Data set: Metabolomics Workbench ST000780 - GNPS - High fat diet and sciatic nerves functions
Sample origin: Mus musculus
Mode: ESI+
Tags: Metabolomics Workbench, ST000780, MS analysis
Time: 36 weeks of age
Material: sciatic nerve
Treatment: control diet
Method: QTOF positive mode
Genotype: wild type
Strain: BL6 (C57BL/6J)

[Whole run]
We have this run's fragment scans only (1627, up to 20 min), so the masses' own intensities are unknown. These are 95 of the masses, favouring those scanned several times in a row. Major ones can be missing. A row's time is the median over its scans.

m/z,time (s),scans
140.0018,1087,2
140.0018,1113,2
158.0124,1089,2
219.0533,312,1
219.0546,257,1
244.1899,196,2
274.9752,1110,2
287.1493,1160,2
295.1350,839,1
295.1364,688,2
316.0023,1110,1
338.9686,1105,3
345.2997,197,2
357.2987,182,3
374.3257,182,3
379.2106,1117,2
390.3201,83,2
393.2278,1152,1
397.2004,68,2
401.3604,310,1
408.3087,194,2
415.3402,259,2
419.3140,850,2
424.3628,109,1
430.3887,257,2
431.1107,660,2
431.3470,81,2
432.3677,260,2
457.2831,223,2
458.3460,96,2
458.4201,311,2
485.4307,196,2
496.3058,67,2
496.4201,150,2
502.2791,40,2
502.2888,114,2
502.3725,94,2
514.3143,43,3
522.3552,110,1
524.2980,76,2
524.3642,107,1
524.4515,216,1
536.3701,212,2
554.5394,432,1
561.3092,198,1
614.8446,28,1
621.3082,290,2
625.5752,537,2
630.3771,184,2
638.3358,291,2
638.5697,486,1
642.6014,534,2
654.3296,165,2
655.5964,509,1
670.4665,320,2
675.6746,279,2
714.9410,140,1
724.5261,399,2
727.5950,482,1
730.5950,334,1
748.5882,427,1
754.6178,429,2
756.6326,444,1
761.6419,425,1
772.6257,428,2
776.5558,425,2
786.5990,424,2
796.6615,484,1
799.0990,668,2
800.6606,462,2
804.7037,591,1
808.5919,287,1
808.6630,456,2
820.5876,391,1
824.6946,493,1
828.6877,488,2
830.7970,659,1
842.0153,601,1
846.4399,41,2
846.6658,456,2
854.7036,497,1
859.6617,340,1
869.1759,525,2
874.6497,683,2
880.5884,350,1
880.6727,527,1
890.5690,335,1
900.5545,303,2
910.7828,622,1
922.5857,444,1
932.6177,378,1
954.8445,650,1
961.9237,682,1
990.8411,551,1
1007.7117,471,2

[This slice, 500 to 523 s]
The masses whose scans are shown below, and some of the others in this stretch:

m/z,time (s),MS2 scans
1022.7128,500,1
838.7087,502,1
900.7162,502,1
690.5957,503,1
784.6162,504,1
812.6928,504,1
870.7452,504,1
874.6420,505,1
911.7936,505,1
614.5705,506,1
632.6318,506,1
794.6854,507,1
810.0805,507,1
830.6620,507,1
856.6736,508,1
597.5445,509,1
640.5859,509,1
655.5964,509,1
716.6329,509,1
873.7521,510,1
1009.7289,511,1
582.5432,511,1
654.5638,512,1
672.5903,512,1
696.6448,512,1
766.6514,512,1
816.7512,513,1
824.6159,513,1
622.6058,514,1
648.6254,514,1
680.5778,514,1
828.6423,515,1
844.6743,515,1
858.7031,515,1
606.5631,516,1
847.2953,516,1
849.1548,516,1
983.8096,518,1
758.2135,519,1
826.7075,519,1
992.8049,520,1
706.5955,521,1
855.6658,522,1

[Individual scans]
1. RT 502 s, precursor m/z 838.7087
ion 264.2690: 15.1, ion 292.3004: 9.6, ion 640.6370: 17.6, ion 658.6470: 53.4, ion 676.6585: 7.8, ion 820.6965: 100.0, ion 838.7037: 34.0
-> The ion is C50H96NO8+.

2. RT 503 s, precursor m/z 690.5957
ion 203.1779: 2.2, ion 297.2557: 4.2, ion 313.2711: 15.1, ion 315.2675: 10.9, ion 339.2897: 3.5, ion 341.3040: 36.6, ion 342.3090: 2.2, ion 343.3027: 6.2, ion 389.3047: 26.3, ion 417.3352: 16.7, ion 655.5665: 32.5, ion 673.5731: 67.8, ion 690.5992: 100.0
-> Ion C43H80NO5+, likely [M+NH4]+ of C43H76O5; structure open. Class: Glycerolipids.
Fragment ions: 690.5992: C43H80NO5+ (precursor); 673.5731: C43H77O5+ (loss of NH3); 655.5665: C43H75O4+ (loss of H2O + NH3); 417.3352: C27H45O3+; 389.3047: C25H41O3+; 343.3027: C24H39O+; 341.3040: C21H41O3+; 339.2897: C21H39O3+; 315.2675: C22H35O+

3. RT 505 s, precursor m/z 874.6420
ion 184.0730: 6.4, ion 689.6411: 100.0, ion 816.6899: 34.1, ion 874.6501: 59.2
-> The ion is C48H93NO10P+. Class: Glycerophospholipids.
Fragment ions: 874.6501: C48H93NO10P+ (precursor); 184.0730: C5H15NO4P+

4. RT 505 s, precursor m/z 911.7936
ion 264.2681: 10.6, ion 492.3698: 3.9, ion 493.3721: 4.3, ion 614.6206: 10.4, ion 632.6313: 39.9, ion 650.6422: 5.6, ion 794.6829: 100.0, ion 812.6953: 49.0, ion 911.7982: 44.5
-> A weak lead: HexCer 48:2;O2, C54H103NO8, [M+NH4]+.
Fragment ions: 911.7982: C54H107N2O8+ (precursor); 812.6953: C48H94NO8+ (loss of C6H13N); 794.6829: C48H92NO7+ (loss of C6H15NO); 650.6422: C42H84NO3+; 632.6313: C42H82NO2+; 614.6206: C42H80NO+; 264.2681: C18H34N+

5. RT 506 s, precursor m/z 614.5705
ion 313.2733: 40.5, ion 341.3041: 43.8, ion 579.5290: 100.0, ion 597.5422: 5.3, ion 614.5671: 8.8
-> The ion is C37H76NO5+.

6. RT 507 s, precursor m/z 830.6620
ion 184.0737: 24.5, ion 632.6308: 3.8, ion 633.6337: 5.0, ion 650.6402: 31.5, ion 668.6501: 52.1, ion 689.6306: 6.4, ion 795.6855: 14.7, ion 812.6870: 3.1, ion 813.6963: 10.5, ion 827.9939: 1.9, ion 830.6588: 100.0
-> The ion is C47H93NO8P+. Class: Glycerophospholipids.
Fragment ions: 830.6588: C47H93NO8P+ (precursor); 633.6337: C46H81+; 184.0737: C5H15NO4P+

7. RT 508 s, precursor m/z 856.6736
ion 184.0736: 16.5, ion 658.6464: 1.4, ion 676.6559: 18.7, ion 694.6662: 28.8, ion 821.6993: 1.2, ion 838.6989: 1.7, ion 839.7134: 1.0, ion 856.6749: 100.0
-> Ion formula probably C49H95NO8P+.
Fragment ions: 856.6749: C49H95NO8P+ (precursor); 184.0736: C5H15NO4P+

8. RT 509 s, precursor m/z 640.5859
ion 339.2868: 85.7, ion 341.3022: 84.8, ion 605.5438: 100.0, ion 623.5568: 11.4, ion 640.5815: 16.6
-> Formula only (level 4): ion C39H78NO5+; adduct uncertain.

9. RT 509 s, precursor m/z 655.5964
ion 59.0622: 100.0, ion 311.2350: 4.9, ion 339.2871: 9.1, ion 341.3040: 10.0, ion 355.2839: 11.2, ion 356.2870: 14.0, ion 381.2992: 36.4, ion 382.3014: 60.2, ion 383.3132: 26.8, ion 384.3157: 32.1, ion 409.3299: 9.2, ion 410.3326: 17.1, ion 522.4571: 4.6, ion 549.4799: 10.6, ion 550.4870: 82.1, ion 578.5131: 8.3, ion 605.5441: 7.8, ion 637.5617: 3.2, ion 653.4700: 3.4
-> The ion is C42H80NaO3+. Another ion of the same compound would help confirm this.

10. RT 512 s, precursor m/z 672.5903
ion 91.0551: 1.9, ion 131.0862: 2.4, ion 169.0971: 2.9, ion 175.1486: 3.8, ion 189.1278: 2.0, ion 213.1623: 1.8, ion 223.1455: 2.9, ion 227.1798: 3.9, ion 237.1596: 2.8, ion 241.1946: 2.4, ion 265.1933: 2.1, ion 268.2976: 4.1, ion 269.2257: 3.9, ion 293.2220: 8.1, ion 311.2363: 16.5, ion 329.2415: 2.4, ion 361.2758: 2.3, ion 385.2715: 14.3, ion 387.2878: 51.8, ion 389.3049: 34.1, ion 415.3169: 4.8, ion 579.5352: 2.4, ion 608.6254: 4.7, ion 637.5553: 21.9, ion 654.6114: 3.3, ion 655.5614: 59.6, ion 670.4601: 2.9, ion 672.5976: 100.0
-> The ion is C43H78NO4+. Class: Glycerolipids. A better scan would help confirm this.
Fragment ions: 672.5976: C43H78NO4+ (precursor); 637.5553: C43H73O3+ (loss of H2O + NH3); 579.5352: C37H71O4+ (loss of C6H7N); 389.3049: C25H41O3+; 387.2878: C25H39O3+; 311.2363: C22H31O+; 269.2257: C20H29+; 241.1946: C18H25+; 227.1798: C17H23+; 175.1486: C13H19+; 131.0862: C10H11+

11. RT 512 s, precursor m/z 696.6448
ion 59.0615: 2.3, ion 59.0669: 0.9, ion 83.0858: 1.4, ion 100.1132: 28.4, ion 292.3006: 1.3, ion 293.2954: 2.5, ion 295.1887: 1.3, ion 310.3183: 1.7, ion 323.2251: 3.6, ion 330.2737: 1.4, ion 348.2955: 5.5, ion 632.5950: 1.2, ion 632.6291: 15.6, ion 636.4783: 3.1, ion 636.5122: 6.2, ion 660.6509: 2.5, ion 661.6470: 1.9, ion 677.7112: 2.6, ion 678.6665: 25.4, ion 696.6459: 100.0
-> Ion formula probably C43H86NO5+. A better scan would help confirm this.

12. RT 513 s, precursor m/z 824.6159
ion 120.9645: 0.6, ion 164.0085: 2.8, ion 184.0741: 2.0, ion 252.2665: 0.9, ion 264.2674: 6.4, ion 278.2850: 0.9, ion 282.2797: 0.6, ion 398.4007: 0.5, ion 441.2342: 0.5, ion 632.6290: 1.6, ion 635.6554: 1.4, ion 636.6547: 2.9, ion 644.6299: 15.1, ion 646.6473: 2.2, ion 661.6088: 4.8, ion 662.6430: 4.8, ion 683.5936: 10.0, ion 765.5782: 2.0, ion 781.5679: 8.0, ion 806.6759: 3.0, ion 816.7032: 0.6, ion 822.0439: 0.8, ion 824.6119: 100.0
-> Ion formula probably C47H87NO8P+.
Fragment ions: 824.6119: C47H87NO8P+ (precursor); 781.5679: C44H80NO8P+•; 765.5782: C45H82O7P+ (loss of C2H5NO); 635.6554: C46H83+ (loss of CH4NO8P); 278.2850: C19H36N+; 264.2674: C18H34N+; 184.0741: C5H15NO4P+

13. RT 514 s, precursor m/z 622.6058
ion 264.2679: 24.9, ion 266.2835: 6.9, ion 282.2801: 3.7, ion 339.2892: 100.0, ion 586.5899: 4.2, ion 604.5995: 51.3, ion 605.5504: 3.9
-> Ion C40H80NO3+, likely [M+H]+ of C40H79NO3; structure open. Class: Sphingolipids.
Fragment ions: 604.5995: C40H78NO2+ (loss of H2O); 586.5899: C40H76NO+ (loss of 2 H2O); 339.2892: C21H39O3+; 266.2835: C18H36N+; 264.2679: C18H34N+

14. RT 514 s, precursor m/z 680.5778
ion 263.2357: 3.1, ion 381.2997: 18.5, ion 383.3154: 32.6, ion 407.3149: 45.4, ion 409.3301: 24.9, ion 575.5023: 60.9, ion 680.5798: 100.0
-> Ion C41H78NO6+, likely [M+NH4]+ of C41H74O6; structure open. Class: Glycerolipids.
Fragment ions: 680.5798: C41H78NO6+ (precursor); 575.5023: C37H67O4+ (loss of C4H11NO2); 409.3301: C25H45O4+; 407.3149: C25H43O4+; 383.3154: C23H43O4+; 381.2997: C23H41O4+; 263.2357: C18H31O+

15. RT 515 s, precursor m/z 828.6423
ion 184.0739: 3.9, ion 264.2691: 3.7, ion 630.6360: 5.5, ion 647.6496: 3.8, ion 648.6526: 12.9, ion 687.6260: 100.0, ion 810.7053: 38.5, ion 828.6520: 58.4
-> Level 3: PE 42:2 | C47H90NO8P | [M+H]+.

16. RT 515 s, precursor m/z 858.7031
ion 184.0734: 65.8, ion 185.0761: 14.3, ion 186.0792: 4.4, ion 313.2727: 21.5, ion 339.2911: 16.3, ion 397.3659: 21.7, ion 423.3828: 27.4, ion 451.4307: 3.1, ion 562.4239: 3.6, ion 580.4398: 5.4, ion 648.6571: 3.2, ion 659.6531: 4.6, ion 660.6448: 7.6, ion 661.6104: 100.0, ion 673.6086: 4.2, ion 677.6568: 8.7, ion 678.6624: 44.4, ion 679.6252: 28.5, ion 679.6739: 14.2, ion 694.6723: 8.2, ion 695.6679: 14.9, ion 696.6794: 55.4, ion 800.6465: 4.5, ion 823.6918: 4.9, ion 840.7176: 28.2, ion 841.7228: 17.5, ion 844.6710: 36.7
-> MGDG 40:1, C49H92O10, [M+NH4]+; monogalactosyldiacylglycerol by its class-specific fragments. Only the total of carbons and double bonds is known.
Fragment ions: 696.6794: C48H88O2+•; 695.6679: C48H87O2+; 694.6723: C44H88NO4+ (loss of C5H8O6); 679.6739: C48H87O+; 679.6252: C43H83O5+ (loss of C6H13NO5); 677.6568: C48H85O+; 661.6104: C43H81O4+ (loss of C6H15NO6); 660.6448: C47H82N+; 659.6531: C48H83+; 580.4398: C30H62NO9+; 423.3828: C27H51O3+; 397.3659: C25H49O3+; 339.2911: C21H39O3+; 313.2727: C19H37O3+

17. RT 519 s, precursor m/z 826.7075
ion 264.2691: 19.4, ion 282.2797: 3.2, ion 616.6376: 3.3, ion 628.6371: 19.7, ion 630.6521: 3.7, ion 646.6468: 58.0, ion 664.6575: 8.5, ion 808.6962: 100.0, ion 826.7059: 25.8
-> The ion is C49H96NO8+.

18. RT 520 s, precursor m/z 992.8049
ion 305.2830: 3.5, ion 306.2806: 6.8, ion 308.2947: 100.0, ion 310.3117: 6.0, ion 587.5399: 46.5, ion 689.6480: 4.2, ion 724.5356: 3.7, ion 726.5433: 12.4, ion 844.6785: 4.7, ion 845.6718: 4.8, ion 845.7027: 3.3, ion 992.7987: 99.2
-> Ion C59H111NO8P+, likely [M+H]+ of C59H110NO8P; structure open. Class: Glycerophospholipids.
Fragment ions: 992.7987: C59H111NO8P+ (precursor); 844.6785: C48H95NO8P+ (loss of C11H16); 726.5433: C41H77NO7P+; 689.6480: C45H85O4+; 587.5399: C39H71O3+; 310.3117: C20H40NO+; 308.2947: C20H38NO+; 306.2806: C20H36NO+

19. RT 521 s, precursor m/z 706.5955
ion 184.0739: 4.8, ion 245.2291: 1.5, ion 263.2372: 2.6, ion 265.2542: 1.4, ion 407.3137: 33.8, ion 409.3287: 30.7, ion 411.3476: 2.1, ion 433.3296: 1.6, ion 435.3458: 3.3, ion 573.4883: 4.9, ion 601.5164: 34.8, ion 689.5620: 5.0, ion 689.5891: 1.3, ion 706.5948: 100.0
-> Lipid: TG 40:3 (C43H76O6, [M+NH4]+). Sum composition; the individual chains are not resolved.
Fragment ions: 706.5948: C43H80NO6+ (precursor); 601.5164: C39H69O4+ (loss of C4H11NO2); 573.4883: C37H65O4+ (loss of C6H15NO2); 435.3458: C27H47O4+; 433.3296: C27H45O4+; 411.3476: C25H47O4+; 407.3137: C25H43O4+; 265.2542: C18H33O+; 263.2372: C18H31O+

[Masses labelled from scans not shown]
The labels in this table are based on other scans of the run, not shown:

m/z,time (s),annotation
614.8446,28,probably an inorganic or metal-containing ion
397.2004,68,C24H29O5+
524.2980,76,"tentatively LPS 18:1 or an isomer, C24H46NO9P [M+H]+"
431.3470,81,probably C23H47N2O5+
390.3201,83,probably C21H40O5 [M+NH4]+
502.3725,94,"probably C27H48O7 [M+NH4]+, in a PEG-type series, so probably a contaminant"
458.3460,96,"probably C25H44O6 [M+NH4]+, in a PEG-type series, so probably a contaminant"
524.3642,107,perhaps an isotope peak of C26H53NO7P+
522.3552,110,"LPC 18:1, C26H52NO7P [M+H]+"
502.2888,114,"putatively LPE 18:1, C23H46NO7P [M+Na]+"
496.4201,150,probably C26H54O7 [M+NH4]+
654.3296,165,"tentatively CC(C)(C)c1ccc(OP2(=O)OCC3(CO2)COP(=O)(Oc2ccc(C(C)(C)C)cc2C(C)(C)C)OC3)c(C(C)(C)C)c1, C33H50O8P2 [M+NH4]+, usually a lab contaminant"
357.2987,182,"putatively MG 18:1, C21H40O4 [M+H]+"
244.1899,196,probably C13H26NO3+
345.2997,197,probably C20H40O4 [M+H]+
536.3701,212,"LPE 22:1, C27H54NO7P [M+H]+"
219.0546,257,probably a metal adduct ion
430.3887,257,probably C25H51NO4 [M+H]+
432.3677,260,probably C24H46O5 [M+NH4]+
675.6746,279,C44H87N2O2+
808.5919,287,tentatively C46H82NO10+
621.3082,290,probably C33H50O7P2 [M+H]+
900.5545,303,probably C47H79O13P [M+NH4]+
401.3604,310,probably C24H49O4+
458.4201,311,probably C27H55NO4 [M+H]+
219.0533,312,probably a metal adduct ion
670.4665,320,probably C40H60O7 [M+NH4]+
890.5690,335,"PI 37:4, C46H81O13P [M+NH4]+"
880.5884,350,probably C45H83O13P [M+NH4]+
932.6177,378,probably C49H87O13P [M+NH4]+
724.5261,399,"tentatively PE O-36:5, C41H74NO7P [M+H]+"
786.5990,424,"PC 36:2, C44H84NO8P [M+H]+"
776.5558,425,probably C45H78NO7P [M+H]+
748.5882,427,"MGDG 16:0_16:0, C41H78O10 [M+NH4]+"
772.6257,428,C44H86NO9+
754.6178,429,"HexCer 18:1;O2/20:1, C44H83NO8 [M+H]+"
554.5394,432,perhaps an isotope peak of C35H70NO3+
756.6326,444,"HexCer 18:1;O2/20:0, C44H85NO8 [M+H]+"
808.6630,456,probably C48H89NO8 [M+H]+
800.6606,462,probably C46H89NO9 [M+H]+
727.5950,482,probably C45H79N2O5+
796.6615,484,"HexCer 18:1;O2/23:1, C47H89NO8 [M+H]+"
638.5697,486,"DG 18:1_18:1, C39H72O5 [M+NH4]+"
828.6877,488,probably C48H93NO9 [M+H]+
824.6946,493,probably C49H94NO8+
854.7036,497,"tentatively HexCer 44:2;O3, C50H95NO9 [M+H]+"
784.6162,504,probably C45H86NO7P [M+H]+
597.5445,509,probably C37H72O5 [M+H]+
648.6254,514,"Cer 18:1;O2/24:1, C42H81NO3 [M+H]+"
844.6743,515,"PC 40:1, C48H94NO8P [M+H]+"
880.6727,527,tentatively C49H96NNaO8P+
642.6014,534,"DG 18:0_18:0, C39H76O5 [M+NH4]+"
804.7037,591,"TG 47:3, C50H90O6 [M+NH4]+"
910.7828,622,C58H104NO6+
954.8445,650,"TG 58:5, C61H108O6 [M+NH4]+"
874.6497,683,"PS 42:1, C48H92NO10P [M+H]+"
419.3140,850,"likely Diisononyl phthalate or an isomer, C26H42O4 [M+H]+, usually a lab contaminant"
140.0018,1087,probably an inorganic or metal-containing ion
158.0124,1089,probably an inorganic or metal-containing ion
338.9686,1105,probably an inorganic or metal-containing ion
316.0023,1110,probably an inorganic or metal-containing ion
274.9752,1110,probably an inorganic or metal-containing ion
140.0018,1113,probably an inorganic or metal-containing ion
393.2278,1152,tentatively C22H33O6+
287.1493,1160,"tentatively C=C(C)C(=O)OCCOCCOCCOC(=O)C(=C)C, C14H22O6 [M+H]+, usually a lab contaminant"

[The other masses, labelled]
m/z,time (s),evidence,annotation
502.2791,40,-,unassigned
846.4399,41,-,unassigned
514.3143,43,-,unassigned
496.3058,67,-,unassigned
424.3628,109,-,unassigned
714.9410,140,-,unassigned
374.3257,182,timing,probably [M+NH4]+ of the molecule that gives 357.2987 (putatively MG 18:1)
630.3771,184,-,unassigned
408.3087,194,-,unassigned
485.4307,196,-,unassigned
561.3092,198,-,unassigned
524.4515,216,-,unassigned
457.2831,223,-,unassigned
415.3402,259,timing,probably [M+H]+ of the molecule that gives 432.3677 (C24H46O5)
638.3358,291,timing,probably [M+NH4]+ of the molecule that gives 621.3082 (C33H50O7P2)
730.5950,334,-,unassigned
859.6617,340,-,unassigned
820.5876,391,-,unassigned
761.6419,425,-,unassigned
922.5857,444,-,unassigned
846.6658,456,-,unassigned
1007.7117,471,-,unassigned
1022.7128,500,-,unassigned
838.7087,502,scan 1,probably C50H96NO8+
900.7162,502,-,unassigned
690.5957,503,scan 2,probably C43H76O5 [M+NH4]+
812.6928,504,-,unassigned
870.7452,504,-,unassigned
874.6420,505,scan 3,C48H93NO10P+
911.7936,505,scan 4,"tentatively HexCer 48:2;O2, C54H103NO8 [M+NH4]+"
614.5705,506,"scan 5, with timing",probably [M+NH4]+ of the molecule that gives 597.5445 (C37H72O5)
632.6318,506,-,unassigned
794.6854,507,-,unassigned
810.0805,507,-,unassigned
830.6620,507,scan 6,C47H93NO8P+
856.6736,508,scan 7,tentatively C49H95NO8P+
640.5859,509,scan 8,C39H78NO5+
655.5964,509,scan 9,probably C42H80NaO3+
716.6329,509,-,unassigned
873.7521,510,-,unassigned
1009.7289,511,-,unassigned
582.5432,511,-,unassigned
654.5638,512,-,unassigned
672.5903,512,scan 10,probably C43H78NO4+
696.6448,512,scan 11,tentatively C43H86NO5+
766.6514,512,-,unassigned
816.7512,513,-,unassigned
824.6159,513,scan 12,tentatively C47H87NO8P+
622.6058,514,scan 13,probably C40H79NO3 [M+H]+
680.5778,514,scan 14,probably C41H74O6 [M+NH4]+
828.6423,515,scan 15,"PE 42:2, C47H90NO8P [M+H]+"
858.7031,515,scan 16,"MGDG 40:1, C49H92O10 [M+NH4]+"
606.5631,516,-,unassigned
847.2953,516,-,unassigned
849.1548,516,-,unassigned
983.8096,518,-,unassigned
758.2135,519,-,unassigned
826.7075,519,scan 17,probably C49H96NO8+
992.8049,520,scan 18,probably C59H110NO8P [M+H]+
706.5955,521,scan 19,"TG 40:3, C43H76O6 [M+NH4]+"
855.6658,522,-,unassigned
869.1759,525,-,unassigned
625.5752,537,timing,probably [M+H]+ of the molecule that gives 642.6014 (DG 18:0_18:0)
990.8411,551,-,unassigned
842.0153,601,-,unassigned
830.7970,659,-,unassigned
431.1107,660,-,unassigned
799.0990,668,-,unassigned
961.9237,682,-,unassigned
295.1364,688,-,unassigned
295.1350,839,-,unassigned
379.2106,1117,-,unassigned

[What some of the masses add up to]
- At 182 s, 2 masses probably come from one molecule, putatively MG 18:1 (C21H40O4): 357.2987 [M+H]+ and 374.3257 [M+NH4]+.
- At 260 s, 2 masses probably come from one molecule, C24H46O5: 432.3677 [M+NH4]+ and 415.3402 [M+H]+.
- At 290 s, 2 masses probably come from one molecule, C33H50O7P2: 621.3082 [M+H]+ and 638.3358 [M+NH4]+.
- At 509 s, 2 masses probably come from one molecule, C37H72O5: 597.5445 [M+H]+ and 614.5705 [M+NH4]+.
- At 534 s, 2 masses probably come from one molecule, DG 18:0_18:0 (C39H76O5): 642.6014 [M+NH4]+ and 625.5752 [M+H]+.